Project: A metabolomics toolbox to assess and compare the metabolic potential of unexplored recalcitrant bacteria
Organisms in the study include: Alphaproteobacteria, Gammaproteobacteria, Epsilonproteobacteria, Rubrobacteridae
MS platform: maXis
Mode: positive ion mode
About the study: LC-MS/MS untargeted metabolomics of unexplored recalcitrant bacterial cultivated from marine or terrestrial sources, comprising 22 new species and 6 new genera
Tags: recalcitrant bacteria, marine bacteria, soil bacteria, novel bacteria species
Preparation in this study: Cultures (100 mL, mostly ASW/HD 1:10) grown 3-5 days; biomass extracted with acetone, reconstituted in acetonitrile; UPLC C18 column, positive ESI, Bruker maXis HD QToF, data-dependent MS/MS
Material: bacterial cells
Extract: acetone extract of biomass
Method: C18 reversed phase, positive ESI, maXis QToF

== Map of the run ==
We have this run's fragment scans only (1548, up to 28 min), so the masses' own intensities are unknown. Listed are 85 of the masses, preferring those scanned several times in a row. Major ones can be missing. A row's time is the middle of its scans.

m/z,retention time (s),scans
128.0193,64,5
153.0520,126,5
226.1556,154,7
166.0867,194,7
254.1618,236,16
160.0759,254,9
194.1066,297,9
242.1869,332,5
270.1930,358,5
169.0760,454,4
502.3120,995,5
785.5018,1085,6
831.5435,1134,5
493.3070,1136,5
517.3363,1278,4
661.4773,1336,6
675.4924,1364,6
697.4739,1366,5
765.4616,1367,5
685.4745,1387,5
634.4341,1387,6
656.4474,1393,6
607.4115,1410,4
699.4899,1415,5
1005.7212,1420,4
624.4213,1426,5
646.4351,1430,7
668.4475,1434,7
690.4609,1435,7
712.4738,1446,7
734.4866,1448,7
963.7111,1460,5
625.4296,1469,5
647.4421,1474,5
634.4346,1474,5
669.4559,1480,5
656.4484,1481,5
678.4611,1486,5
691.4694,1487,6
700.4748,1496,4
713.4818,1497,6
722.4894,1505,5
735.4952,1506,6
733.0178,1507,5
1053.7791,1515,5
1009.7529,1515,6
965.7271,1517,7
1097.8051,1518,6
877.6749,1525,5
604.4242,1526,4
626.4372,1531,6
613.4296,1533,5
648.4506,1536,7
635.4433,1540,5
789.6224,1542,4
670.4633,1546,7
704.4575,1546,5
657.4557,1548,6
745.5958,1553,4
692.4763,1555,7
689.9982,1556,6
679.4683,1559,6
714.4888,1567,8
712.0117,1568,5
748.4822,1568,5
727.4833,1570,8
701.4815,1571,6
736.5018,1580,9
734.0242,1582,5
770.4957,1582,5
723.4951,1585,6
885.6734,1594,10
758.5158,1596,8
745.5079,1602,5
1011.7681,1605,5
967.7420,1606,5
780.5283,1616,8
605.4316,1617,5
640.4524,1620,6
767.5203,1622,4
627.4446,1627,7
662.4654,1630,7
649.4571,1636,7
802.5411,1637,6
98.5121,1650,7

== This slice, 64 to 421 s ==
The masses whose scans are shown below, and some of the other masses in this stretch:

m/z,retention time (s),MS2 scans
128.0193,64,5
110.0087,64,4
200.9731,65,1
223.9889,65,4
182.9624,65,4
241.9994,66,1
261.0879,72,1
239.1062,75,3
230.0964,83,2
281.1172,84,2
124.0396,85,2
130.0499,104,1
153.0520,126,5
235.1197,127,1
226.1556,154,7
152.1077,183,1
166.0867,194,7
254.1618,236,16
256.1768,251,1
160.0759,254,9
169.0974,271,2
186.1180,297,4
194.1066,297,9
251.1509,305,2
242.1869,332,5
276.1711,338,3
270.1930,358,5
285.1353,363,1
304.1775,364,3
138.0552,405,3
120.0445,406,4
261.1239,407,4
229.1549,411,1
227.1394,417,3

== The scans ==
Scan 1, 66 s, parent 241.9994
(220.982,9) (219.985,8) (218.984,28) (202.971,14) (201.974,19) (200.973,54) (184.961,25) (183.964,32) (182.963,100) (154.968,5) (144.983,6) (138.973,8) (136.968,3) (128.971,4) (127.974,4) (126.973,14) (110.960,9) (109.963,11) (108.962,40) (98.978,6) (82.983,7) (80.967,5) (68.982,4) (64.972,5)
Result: Likely inorganic or metal-containing ion. Confidence 0.80.

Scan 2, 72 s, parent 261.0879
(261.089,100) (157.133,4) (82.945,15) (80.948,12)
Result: Composition C8H18N2NaO4S+; not identified further. This ion alone may not settle the call.

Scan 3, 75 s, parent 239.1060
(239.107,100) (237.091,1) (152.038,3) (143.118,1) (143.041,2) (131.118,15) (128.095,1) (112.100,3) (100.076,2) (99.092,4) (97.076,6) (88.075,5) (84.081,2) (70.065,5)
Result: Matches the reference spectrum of 4-(2-Hydroxyethyl)-1-piperazineethanesulfonic acid. Formula C8H18N2O4S, ion [M+H]+, structure O=S(=O)([O-])CCN1CC[NH+](CCO)CC1. (Organoheterocyclic compounds / Diazinanes).
Assigned peaks: 239.107: C8H19N2O4S+ (precursor) | 152.038: C4H10NO3S+ | 143.118: C7H15N2O+ | 131.118: C6H15N2O+ | 100.076: C5H10NO+ | 99.092: C5H11N2+ | 97.076: C5H9N2+ | 88.075: C4H10NO+ | 84.081: C5H10N+ | 70.065: C4H8N+

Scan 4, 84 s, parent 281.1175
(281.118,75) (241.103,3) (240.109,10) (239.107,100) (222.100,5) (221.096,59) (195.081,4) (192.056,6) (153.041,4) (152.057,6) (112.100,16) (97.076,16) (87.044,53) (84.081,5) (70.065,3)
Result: [M+H]+ of C10H20N2O5S, probably 2-[4-(2-acetyloxyethyl)piperazin-1-yl]ethanesulfonic acid, CC(=O)OCCN1CCN(CCS(=O)(=O)O)CC1. Confidence 0.73. Class: Diazinanes.
Assigned peaks: 281.118: C10H21N2O5S+ (precursor) | 239.107: C8H19N2O4S+ | 221.096: C8H17N2O3S+ (piece *CCN1CCN(CCS(=O)(=O)O)CC1) | 195.081: C6H15N2O3S+ (piece *N1CCN(CCS(=O)(=O)O)CC1) | 97.076: C5H9N2+ | 87.044: C4H7O2+ (piece *CCOC(C)=O) | 84.081: C5H10N+
Chance of each structure for C10H20N2O5S [M+H]+: 2-[4-(2-acetyloxyethyl)piperazin-1-yl]ethanesulfonic acid, CC(=O)OCCN1CCN(CCS(=O)(=O)O)CC1 (0.73) | something else (0.27)

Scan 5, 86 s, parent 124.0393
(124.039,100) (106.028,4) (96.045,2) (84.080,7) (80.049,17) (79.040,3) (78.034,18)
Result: [M+H]+ of C6H5NO2, probably nicotinic acid, O=C(O)c1cccnc1. Confidence 0.87. Class: Pyridines and derivatives.
Assigned peaks: 124.039: C6H6NO2+ (precursor) | 106.028: C6H4NO+ | 96.045: C5H6NO+ | 80.049: C5H6N+ | 78.034: C5H4N+
Chance of each structure for C6H5NO2 [M+H]+: nicotinic acid, O=C(O)c1cccnc1 (0.87) | something else (0.13)

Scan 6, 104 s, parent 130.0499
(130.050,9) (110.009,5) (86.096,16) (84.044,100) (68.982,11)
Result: C5H8NO3+; most likely C5H7NO3 as [M+H]+. No structure assigned. Confidence 0.84.
Assigned peaks: 130.050: C5H8NO3+ (precursor) | 84.044: C4H6NO+
Chance of each structure for C5H7NO3 [M+H]+: Pyroglutamic acid, O=C1CCC(C(=O)O)N1 (0.27) | something else (0.73)

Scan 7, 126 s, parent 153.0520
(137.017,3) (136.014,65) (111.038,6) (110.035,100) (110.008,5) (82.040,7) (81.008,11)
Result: Best ion formula, uncertain: C6H10NaO3+. This ion alone may not settle the call.

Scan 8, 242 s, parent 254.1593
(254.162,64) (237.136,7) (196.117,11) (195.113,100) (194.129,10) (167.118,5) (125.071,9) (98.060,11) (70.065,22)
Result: [M+H]+ of C11H19N5O2; a weak lead is Verpacamide A, NC(N)=NCCCC1NC(=O)C2CCCN2C1=O or something close to it. Confidence 0.67.
Assigned peaks: 254.162: C11H20N5O2+ (precursor) | 237.136: C11H17N4O2+ | 195.113: C10H15N2O2+ | 194.129: C10H16N3O+ | 167.118: C9H15N2O+ | 125.071: C6H9N2O+ | 98.060: C5H8NO+ | 70.065: C4H8N+

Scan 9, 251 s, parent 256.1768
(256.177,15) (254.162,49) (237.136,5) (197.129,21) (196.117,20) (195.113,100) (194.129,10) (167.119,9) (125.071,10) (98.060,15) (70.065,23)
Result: Best ion formula, uncertain: C11H22N5O2+. Confidence 0.67. Class: Carboxylic acids and derivatives.
Assigned peaks: 256.177: C11H22N5O2+ (precursor) | 197.129: C10H17N2O2+ | 195.113: C10H15N2O2+ | 194.129: C10H16N3O+ | 167.119: C9H15N2O+ | 125.071: C6H9N2O+ | 98.060: C5H8NO+ | 70.065: C4H8N+
Chance of each structure for C11H21N5O2 [M+H]+: CC(C)C1NC(=O)C(CCCNC(=N)N)NC1=O (in silico) (0.16) | something else (0.84)

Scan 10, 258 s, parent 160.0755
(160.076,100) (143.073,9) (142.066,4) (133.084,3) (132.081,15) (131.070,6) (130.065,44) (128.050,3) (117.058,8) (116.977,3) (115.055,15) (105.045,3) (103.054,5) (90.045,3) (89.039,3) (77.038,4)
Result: Tentatively quinolin-4-ylmethanol, OCc1ccnc2ccccc12 (C10H9NO, [M+H]+). Confidence 0.60. Class: Quinolines and derivatives.
Assigned peaks: 160.076: C10H10NO+ (precursor) | 143.073: C10H9N+• | 142.066: C10H8N+ | 132.081: C9H10N+ | 130.065: C9H8N+ | 128.050: C9H6N+ | 117.058: C8H7N+• | 115.055: C9H7+ | 103.054: C8H7+ | 89.039: C7H5+ | 77.038: C6H5+
Chance of each structure for C10H9NO [M+H]+: quinolin-4-ylmethanol, OCc1ccnc2ccccc12 (0.60) | something else (0.40)

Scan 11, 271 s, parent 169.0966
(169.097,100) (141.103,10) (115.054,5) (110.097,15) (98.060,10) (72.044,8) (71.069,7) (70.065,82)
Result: Tentatively Cyclo(-Ala-Pro), CC1N=C(O)C2CCCN2C1=O (C8H12N2O2, [M+H]+). Confidence 0.69. Class: Carboxylic acids and derivatives.
Assigned peaks: 169.097: C8H13N2O2+ (precursor) | 141.103: C7H13N2O+ | 110.097: C7H12N+ | 98.060: C5H8NO+ | 72.044: C3H6NO+ | 70.065: C4H8N+
Chance of each structure for C8H12N2O2 [M+H]+: Cyclo(-Ala-Pro), CC1N=C(O)C2CCCN2C1=O (0.69) | something else (0.31)

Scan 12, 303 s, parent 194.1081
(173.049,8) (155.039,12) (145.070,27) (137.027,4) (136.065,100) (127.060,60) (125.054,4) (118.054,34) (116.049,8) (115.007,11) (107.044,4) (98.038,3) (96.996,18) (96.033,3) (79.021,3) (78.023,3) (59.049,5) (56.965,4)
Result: Not annotated.

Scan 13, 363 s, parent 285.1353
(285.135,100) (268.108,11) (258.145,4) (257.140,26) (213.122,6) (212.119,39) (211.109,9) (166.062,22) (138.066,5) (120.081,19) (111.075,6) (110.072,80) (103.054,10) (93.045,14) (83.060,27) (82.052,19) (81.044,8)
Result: [M+H]+ of C15H16N4O2; probably CYCLO(-HIS-PHE), O=C1NC(Cc2cnc[nH]2)C(=O)NC1Cc1ccccc1 or a near isomer. Confidence 0.70. Class: Carboxylic acids and derivatives.
Assigned peaks: 285.135: C15H17N4O2+ (precursor) | 268.108: C15H14N3O2+ | 257.140: C14H17N4O+ | 212.119: C13H14N3+ | 166.062: C7H8N3O2+ | 138.066: C6H8N3O+ | 120.081: C8H10N+ | 110.072: C5H8N3+ | 103.054: C8H7+ | 93.045: C5H5N2+ | 83.060: C4H7N2+ | 81.044: C4H5N2+

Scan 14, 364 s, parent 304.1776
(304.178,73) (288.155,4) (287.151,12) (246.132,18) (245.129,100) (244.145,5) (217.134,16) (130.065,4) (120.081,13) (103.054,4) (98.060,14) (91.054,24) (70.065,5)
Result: [M+H]+ of C15H21N5O2; probably N=C(N)NCCCC1NC(=O)C(Cc2ccccc2)NC1=O or a near isomer. Confidence 0.74.
Assigned peaks: 304.178: C15H22N5O2+ (precursor) | 287.151: C15H19N4O2+ | 245.129: C14H17N2O2+ | 244.145: C14H18N3O+ | 217.134: C13H17N2O+ | 120.081: C8H10N+ | 98.060: C5H8NO+ | 91.054: C7H7+ | 70.065: C4H8N+

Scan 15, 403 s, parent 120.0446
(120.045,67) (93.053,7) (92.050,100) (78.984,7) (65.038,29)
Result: Tentatively 2-Aminobenzoic acid, Nc1ccccc1C(=O)O (C7H7NO2, [M+H-H2O]+). Confidence 0.60.
Assigned peaks: 120.045: C7H6NO+ (precursor) | 92.050: C6H6N+ | 65.038: C5H5+
Chance of each structure for C7H7NO2 [M+H-H2O]+: 2-Aminobenzoic acid, Nc1ccccc1C(=O)O (0.60) | something else (0.40)

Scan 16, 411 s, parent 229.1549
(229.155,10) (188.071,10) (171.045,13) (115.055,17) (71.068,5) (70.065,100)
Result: [M+H]+ of C11H20N2O3; a weak lead is Pro-ile, CCC(C)C(NC(=O)C1CCCN1)C(=O)O or something close to it. Confidence 0.53. Class: Carboxylic acids and derivatives.
Assigned peaks: 229.155: C11H21N2O3+ (precursor) | 115.055: C9H7+ | 70.065: C4H8N+
Chance of each structure for C11H20N2O3 [M+H]+: Pro-ile, CCC(C)C(NC(=O)C1CCCN1)C(=O)O (0.35) | something else (0.65)

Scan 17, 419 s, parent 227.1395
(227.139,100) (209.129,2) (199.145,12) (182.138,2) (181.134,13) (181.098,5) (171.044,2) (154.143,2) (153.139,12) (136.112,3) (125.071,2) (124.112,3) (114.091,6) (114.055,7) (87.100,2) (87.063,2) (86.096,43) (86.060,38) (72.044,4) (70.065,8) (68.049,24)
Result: C11H18N2O3, seen as [M+H]+. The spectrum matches cyclo(L-Leu-L-4-Hyp), CC(C)CC1NC(=O)C2CC(O)CN2C1=O (MSI level 2). A positional isomer or stereoisomer could give the same spectrum. Belongs to Carboxylic acids and derivatives.
Assigned peaks: 227.139: C11H19N2O3+ (precursor) | 199.145: C10H19N2O2+ | 181.134: C10H17N2O+ | 153.139: C9H17N2+ | 136.112: C9H14N+ | 114.091: C6H12NO+ | 114.055: C5H8NO2+ | 86.096: C5H12N+ | 86.060: C4H8NO+ | 68.049: C4H6N+

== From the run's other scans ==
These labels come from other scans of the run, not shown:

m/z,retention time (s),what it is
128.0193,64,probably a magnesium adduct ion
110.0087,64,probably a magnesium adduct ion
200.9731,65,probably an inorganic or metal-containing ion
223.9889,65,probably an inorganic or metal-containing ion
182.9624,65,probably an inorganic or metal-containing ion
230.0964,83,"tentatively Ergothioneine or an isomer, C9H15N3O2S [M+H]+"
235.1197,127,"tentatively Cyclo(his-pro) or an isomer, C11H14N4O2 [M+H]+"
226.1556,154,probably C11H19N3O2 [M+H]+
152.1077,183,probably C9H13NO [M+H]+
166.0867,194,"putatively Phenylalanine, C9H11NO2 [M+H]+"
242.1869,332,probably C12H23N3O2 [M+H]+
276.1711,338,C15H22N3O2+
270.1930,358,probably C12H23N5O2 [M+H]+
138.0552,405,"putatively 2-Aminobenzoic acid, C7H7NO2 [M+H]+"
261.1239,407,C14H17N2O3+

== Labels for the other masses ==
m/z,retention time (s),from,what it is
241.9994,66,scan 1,probably an inorganic or metal-containing ion
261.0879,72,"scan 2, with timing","probably [M+Na]+ of the molecule that gives 239.1062 (C8H18N2O4S), usually a lab contaminant"
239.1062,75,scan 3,"putatively 4-(2-Hydroxyethyl)-1-piperazineethanesulfonic acid, C8H18N2O4S [M+H]+, usually a lab contaminant"
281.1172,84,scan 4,"likely 2-[4-(2-acetyloxyethyl)piperazin-1-yl]ethanesulfonic acid, C10H20N2O5S [M+H]+, usually a lab contaminant"
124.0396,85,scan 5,"likely nicotinic acid, C6H5NO2 [M+H]+"
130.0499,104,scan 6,probably C5H7NO3 [M+H]+
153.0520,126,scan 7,tentatively C6H10NaO3+
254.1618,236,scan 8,"tentatively Verpacamide A or an isomer, C11H19N5O2 [M+H]+"
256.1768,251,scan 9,tentatively C11H22N5O2+
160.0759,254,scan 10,"tentatively quinolin-4-ylmethanol, C10H9NO [M+H]+"
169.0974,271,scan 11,"tentatively Cyclo(-Ala-Pro), C8H12N2O2 [M+H]+"
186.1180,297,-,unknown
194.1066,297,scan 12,unknown
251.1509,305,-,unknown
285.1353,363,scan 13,"likely CYCLO(-HIS-PHE) or an isomer, C15H16N4O2 [M+H]+"
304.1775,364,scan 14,"likely N=C(N)NCCCC1NC(=O)C(Cc2ccccc2)NC1=O or an isomer, C15H21N5O2 [M+H]+"
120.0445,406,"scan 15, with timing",probably [M+H-H2O]+ of the molecule that gives 138.0552 (putatively 2-Aminobenzoic acid)
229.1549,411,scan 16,"tentatively Pro-ile or an isomer, C11H20N2O3 [M+H]+"
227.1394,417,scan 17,"putatively cyclo(L-Leu-L-4-Hyp) or an isomer, C11H18N2O3 [M+H]+"

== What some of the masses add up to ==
- At 75 s, 2 masses probably come from one molecule, putatively 4-(2-Hydroxyethyl)-1-piperazineethanesulfonic acid (C8H18N2O4S), usually a lab contaminant: 239.1062 [M+H]+ and 261.0879 [M+Na]+.
- At 405 s, 2 masses probably come from one molecule, putatively 2-Aminobenzoic acid (C7H7NO2): 138.0552 [M+H]+ and 120.0445 [M+H-H2O]+.